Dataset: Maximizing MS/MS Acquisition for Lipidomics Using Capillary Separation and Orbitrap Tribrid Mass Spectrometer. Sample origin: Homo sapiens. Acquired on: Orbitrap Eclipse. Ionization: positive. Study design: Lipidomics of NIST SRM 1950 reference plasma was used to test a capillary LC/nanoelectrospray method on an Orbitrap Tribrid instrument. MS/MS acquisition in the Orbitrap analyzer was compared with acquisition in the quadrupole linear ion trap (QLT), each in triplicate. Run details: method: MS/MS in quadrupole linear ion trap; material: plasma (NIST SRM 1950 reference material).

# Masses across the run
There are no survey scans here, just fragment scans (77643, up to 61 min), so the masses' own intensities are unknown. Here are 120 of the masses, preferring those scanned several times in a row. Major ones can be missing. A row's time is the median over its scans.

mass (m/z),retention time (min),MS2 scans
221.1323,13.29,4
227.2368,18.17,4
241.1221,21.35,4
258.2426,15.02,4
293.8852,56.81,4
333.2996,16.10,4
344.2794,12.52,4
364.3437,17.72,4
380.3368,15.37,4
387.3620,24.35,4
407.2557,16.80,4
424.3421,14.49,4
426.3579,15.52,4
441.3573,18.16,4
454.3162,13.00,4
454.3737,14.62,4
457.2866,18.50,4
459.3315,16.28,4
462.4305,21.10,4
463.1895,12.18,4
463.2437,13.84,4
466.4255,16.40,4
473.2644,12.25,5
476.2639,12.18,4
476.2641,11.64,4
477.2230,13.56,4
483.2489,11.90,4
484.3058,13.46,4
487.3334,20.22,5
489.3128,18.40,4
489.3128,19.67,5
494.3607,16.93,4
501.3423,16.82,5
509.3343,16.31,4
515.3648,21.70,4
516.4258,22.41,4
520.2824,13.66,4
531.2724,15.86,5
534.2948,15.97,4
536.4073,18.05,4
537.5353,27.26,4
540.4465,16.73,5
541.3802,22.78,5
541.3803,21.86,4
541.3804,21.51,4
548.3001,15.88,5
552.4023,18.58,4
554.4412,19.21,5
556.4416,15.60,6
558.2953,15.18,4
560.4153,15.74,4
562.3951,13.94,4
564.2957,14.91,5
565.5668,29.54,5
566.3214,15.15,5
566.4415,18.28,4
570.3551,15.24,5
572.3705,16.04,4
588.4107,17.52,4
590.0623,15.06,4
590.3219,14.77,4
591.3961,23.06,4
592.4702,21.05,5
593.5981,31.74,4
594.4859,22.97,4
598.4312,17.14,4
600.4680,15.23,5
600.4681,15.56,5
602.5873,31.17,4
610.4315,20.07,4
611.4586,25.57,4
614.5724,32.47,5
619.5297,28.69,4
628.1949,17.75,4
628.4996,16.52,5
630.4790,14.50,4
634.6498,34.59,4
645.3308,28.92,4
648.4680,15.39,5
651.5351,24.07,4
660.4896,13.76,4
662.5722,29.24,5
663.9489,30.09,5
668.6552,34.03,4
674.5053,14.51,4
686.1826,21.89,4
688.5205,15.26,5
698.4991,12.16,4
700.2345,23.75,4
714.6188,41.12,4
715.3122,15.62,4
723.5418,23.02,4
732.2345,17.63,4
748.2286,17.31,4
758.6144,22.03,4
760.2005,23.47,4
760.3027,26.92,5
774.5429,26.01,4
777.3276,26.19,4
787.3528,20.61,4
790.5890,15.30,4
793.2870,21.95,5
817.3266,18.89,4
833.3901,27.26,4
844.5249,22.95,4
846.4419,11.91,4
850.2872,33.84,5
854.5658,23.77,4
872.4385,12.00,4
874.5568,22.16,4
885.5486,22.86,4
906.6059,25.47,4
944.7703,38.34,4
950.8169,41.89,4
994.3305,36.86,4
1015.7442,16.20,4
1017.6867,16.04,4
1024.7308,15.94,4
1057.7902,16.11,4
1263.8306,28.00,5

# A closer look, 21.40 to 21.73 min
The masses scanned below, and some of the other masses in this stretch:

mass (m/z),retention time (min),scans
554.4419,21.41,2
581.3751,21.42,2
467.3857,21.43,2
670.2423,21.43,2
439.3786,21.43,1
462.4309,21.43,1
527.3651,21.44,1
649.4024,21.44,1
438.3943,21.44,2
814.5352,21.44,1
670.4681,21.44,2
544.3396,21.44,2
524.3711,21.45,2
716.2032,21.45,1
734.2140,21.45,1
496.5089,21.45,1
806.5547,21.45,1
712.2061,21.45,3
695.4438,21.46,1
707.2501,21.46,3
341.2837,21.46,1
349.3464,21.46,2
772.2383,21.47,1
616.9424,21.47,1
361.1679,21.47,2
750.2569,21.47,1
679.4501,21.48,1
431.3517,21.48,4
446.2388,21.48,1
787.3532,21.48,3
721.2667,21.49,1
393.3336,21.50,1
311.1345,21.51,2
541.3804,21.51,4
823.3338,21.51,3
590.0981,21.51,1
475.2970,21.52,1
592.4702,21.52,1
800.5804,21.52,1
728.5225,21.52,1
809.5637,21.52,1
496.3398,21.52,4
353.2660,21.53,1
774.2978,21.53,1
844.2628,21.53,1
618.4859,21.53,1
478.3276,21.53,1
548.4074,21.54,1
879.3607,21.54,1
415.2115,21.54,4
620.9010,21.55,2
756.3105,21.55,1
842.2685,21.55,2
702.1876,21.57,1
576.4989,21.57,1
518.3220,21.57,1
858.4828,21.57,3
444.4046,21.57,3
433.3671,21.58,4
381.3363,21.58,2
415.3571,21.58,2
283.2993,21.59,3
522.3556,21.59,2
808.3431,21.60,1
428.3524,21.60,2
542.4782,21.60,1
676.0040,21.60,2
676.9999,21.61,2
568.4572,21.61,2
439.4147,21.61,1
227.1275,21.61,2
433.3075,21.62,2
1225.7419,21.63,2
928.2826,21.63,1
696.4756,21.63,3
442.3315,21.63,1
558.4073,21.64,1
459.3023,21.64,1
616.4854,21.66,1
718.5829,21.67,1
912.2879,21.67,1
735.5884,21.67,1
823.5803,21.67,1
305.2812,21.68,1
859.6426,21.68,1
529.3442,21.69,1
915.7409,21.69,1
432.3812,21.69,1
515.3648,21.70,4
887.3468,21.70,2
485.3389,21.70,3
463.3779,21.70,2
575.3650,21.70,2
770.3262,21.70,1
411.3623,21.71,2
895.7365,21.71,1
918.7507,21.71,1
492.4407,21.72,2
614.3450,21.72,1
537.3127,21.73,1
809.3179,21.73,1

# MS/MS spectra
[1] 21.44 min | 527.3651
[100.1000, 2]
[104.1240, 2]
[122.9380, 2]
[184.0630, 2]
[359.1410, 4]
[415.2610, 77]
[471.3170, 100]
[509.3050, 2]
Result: Tentative composition C33H52O3P+. A better scan would help confirm this.

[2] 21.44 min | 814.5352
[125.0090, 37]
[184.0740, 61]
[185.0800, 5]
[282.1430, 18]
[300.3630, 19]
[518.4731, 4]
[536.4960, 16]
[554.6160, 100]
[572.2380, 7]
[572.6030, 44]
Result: The ion is best explained as C47H77NO8P+.

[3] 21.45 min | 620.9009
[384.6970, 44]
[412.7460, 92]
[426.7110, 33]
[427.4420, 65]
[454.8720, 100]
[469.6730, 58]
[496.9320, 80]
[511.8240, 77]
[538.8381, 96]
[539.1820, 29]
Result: Reads as inorganic or metal-containing ion.

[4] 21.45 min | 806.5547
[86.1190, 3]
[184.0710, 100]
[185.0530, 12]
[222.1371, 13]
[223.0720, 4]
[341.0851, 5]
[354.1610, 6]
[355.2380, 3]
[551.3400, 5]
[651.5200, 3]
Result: Tentative composition C42H81NO11P+.

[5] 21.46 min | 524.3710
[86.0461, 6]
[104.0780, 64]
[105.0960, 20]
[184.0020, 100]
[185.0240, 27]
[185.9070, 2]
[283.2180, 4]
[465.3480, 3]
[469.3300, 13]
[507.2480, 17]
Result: Tentative composition C26H55NO7P+.

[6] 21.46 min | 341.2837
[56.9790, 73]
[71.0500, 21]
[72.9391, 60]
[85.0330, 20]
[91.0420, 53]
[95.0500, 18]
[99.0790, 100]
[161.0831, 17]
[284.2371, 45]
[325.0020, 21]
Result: No annotation.

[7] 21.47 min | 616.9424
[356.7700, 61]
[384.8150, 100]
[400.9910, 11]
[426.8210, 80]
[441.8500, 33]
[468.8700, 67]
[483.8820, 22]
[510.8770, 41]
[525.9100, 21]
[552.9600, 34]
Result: Reads as inorganic or metal-containing ion.

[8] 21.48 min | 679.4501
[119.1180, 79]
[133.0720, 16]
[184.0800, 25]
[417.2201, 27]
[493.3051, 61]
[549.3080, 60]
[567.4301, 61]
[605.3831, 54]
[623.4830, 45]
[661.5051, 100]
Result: Tentative composition C42H64O5P+. A better scan would help confirm this. Some main peaks are unassigned, so the spectrum may be mixed.

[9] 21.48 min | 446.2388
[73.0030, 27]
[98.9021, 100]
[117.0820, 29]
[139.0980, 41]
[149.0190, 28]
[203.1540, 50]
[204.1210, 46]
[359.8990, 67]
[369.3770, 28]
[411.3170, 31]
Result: Unassigned.

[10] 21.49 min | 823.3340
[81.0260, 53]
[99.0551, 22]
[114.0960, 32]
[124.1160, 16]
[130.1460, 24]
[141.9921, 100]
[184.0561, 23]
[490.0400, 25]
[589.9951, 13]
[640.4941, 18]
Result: Unknown.

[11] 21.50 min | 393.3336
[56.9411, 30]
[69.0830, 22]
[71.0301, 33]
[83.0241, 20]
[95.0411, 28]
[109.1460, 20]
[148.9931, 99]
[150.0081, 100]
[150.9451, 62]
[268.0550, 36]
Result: No annotation.

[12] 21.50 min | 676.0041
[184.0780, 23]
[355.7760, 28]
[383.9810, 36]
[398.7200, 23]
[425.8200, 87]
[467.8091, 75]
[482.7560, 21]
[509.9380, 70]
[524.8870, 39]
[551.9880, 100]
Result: Reads as inorganic or metal-containing ion.

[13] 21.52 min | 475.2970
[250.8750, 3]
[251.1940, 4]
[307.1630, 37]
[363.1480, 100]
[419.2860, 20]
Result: Composition C28H44O4P+; not identified further. A better scan would help confirm this. Some main peaks are unassigned, so the spectrum may be mixed.

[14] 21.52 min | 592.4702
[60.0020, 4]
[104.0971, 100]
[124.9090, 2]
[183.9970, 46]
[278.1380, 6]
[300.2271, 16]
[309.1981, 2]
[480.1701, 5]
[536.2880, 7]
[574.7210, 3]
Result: Tentative composition C32H67NO6P+. A better scan would help confirm this. Some main peaks are unassigned, so the spectrum may be mixed.

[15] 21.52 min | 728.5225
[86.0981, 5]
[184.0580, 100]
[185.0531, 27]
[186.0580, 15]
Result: Composition C40H75NO8P+; not identified further. A better scan would help confirm this.

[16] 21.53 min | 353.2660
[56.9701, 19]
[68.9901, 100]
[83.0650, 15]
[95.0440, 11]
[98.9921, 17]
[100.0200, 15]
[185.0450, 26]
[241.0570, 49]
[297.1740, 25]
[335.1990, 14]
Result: Not annotated.

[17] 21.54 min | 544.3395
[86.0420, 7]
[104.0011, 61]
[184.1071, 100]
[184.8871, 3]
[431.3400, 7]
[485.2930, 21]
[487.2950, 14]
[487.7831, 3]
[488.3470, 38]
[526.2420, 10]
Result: Tentative composition C28H51NO7P+. A better scan would help confirm this.

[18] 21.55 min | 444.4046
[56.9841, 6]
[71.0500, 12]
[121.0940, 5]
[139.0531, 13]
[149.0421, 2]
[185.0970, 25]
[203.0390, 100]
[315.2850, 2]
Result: Composition C26H54NO4+; not identified further. A better scan would help confirm this. Some main peaks are unassigned, so the spectrum may be mixed.

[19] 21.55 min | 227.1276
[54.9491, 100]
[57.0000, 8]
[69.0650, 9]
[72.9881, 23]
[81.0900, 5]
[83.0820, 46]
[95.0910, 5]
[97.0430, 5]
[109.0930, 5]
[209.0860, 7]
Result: Composition C12H19O4+; not identified further. A better scan would help confirm this. Some main peaks are unassigned, so the spectrum may be mixed.

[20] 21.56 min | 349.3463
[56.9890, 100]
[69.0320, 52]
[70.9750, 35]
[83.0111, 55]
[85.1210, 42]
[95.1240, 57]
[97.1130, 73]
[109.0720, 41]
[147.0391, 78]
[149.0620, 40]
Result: Unknown.

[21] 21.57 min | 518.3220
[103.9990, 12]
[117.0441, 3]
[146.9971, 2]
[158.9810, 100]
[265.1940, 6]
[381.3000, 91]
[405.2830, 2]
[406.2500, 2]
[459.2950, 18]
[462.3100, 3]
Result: A weak lead: LPC 16:0, C24H50NO7P, [M+Na]+. This ion alone may not settle the call.
Peak formulas, by exact mass:
- m/z 381.3000 C23H41O4+
- m/z 265.1940 C20H25+
- m/z 158.9810 C3H5NaO4P+

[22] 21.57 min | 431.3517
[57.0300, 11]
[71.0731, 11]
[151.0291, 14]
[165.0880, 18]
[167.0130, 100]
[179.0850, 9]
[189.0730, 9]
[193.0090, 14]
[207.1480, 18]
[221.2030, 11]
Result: Tentative composition C28H47O3+.

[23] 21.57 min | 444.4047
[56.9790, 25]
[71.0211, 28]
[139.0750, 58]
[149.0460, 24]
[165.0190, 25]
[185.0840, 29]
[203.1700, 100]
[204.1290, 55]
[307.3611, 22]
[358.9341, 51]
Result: Tentative composition C26H54NO4+. Some main peaks are unassigned, so the spectrum may be mixed.

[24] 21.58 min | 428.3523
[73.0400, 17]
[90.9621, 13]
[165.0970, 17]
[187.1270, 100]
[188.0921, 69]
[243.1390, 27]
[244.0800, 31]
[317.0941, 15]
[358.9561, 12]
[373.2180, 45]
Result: Composition C28H46NO2+; not identified further. A better scan would help confirm this. Some main peaks are unassigned, so the spectrum may be mixed.

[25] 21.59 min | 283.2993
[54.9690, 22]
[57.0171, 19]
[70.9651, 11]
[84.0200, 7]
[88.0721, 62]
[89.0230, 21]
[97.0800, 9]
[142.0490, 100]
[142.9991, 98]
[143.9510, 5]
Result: Composition C19H39O+; not identified further. A better scan would help confirm this. Some main peaks are unassigned, so the spectrum may be mixed.

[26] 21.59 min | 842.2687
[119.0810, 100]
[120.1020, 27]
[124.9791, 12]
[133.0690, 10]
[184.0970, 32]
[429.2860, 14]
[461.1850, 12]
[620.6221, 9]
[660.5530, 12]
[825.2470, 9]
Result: Unknown.

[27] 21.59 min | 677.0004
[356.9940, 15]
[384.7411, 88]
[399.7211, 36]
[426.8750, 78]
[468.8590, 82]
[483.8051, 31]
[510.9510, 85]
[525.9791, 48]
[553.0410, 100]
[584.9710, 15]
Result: Reads as inorganic or metal-containing ion.

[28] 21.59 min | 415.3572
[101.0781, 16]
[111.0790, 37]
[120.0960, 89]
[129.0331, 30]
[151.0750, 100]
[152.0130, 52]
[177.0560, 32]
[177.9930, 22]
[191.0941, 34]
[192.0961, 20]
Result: Composition C28H47O2+; not identified further. A better scan would help confirm this. Some main peaks are unassigned, so the spectrum may be mixed.

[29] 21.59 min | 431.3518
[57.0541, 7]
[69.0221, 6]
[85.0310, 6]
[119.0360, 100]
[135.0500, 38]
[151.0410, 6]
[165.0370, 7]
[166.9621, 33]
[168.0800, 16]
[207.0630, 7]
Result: Composition C28H47O3+; not identified further. A better scan would help confirm this. Some main peaks are unassigned, so the spectrum may be mixed.

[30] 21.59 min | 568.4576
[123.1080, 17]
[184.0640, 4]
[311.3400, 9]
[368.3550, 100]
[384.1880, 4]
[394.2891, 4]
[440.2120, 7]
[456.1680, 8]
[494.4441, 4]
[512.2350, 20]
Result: Composition C33H62NO6+; not identified further. A better scan would help confirm this.

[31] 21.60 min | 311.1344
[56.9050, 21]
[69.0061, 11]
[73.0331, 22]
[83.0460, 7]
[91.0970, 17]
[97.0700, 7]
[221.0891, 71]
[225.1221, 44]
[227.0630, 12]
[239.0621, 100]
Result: Reads as siloxane background ion. A better scan would help confirm this.

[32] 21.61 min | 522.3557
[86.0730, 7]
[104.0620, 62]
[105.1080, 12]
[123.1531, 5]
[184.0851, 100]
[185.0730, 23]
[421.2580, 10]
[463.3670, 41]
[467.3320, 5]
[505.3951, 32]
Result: Tentative composition C26H53NO7P+.

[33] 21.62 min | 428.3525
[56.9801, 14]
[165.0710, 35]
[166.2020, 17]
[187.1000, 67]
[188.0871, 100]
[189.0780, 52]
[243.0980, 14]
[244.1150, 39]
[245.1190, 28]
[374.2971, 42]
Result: Composition C28H46NO2+; not identified further. A better scan would help confirm this. Some main peaks are unassigned, so the spectrum may be mixed.

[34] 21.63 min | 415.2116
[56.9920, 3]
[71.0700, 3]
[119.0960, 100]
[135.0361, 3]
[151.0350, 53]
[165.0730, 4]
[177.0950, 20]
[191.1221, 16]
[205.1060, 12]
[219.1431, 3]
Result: Tentative composition C24H31O6+. Some main peaks are unassigned, so the spectrum may be mixed.

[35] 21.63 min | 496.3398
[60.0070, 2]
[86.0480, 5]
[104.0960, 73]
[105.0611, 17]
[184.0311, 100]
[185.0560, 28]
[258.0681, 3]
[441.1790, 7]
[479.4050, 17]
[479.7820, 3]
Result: Tentative composition C24H51NO7P+.

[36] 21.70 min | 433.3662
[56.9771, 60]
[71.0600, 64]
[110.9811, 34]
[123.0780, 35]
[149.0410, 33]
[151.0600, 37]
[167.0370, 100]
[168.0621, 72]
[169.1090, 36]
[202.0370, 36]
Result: Unassigned.

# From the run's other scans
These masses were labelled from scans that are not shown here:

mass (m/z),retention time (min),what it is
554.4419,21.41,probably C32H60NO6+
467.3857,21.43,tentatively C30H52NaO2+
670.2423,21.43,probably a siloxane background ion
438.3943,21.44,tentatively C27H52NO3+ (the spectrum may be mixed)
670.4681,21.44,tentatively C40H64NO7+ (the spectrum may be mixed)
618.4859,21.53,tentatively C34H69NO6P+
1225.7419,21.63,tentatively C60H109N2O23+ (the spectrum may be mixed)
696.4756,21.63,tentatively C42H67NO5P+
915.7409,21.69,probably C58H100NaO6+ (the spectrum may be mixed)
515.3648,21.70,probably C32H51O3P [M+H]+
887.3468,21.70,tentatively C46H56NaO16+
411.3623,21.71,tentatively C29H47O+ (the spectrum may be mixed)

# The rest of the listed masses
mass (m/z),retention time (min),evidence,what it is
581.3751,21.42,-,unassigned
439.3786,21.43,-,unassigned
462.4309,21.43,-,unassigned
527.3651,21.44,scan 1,tentatively C33H52O3P+
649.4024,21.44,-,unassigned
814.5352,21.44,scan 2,C47H77NO8P+
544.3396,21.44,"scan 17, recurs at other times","tentatively C28H51NO7P+ (perhaps background, or a peak's tail)"
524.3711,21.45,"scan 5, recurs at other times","tentatively C26H55NO7P+ (perhaps background, or a peak's tail)"
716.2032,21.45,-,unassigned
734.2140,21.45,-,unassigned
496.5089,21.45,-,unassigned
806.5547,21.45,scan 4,tentatively C42H81NO11P+
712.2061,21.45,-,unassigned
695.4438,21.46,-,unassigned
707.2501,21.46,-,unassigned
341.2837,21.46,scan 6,unassigned
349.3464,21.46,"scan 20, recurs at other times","unassigned (perhaps background, or a peak's tail)"
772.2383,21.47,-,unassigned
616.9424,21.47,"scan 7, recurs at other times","probably an inorganic or metal-containing ion (perhaps background, or a peak's tail)"
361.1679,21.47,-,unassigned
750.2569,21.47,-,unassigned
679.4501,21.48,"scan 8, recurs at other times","tentatively C42H64O5P+ (the spectrum may be mixed) (perhaps background, or a peak's tail)"
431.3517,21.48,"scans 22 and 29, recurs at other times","tentatively C28H47O3+ (perhaps background, or a peak's tail)"
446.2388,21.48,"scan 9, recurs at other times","unassigned (perhaps background, or a peak's tail)"
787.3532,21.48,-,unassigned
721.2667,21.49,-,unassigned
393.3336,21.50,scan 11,unassigned
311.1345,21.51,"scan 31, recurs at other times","probably a siloxane background ion (perhaps background, or a peak's tail)"
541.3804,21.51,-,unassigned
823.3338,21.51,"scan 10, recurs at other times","unassigned (perhaps background, or a peak's tail)"
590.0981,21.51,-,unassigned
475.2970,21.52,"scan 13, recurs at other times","probably C28H44O4P+ (the spectrum may be mixed) (perhaps background, or a peak's tail)"
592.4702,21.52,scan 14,tentatively C32H67NO6P+ (the spectrum may be mixed)
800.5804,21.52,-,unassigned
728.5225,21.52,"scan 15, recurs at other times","probably C40H75NO8P+ (perhaps background, or a peak's tail)"
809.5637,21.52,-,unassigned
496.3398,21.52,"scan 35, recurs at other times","tentatively C24H51NO7P+ (perhaps background, or a peak's tail)"
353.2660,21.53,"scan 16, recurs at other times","unassigned (perhaps background, or a peak's tail)"
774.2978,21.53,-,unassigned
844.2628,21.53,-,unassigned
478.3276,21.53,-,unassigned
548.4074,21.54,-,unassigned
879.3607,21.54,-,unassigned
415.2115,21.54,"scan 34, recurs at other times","tentatively C24H31O6+ (the spectrum may be mixed) (perhaps background, or a peak's tail)"
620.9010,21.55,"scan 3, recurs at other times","probably an inorganic or metal-containing ion (perhaps background, or a peak's tail)"
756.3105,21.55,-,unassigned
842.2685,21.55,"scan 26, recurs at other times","unassigned (perhaps background, or a peak's tail)"
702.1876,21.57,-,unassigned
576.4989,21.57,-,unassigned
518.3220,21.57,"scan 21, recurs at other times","tentatively LPC 16:0, C24H50NO7P [M+Na]+ (perhaps background, or a peak's tail)"
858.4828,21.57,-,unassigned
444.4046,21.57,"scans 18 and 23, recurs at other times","probably C26H54NO4+ (the spectrum may be mixed) (perhaps background, or a peak's tail)"
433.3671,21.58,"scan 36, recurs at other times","unassigned (perhaps background, or a peak's tail)"
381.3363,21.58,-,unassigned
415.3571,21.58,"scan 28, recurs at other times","probably C28H47O2+ (the spectrum may be mixed) (perhaps background, or a peak's tail)"
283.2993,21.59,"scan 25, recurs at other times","probably C19H39O+ (the spectrum may be mixed) (perhaps background, or a peak's tail)"
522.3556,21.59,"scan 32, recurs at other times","tentatively C26H53NO7P+ (perhaps background, or a peak's tail)"
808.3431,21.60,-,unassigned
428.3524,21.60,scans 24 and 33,probably C28H46NO2+ (the spectrum may be mixed)
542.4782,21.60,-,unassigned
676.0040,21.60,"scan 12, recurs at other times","probably an inorganic or metal-containing ion (perhaps background, or a peak's tail)"
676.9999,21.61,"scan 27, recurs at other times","probably an inorganic or metal-containing ion (perhaps background, or a peak's tail)"
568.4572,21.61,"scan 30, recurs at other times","probably C33H62NO6+ (perhaps background, or a peak's tail)"
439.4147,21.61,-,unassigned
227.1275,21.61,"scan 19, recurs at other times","probably C12H19O4+ (the spectrum may be mixed) (perhaps background, or a peak's tail)"
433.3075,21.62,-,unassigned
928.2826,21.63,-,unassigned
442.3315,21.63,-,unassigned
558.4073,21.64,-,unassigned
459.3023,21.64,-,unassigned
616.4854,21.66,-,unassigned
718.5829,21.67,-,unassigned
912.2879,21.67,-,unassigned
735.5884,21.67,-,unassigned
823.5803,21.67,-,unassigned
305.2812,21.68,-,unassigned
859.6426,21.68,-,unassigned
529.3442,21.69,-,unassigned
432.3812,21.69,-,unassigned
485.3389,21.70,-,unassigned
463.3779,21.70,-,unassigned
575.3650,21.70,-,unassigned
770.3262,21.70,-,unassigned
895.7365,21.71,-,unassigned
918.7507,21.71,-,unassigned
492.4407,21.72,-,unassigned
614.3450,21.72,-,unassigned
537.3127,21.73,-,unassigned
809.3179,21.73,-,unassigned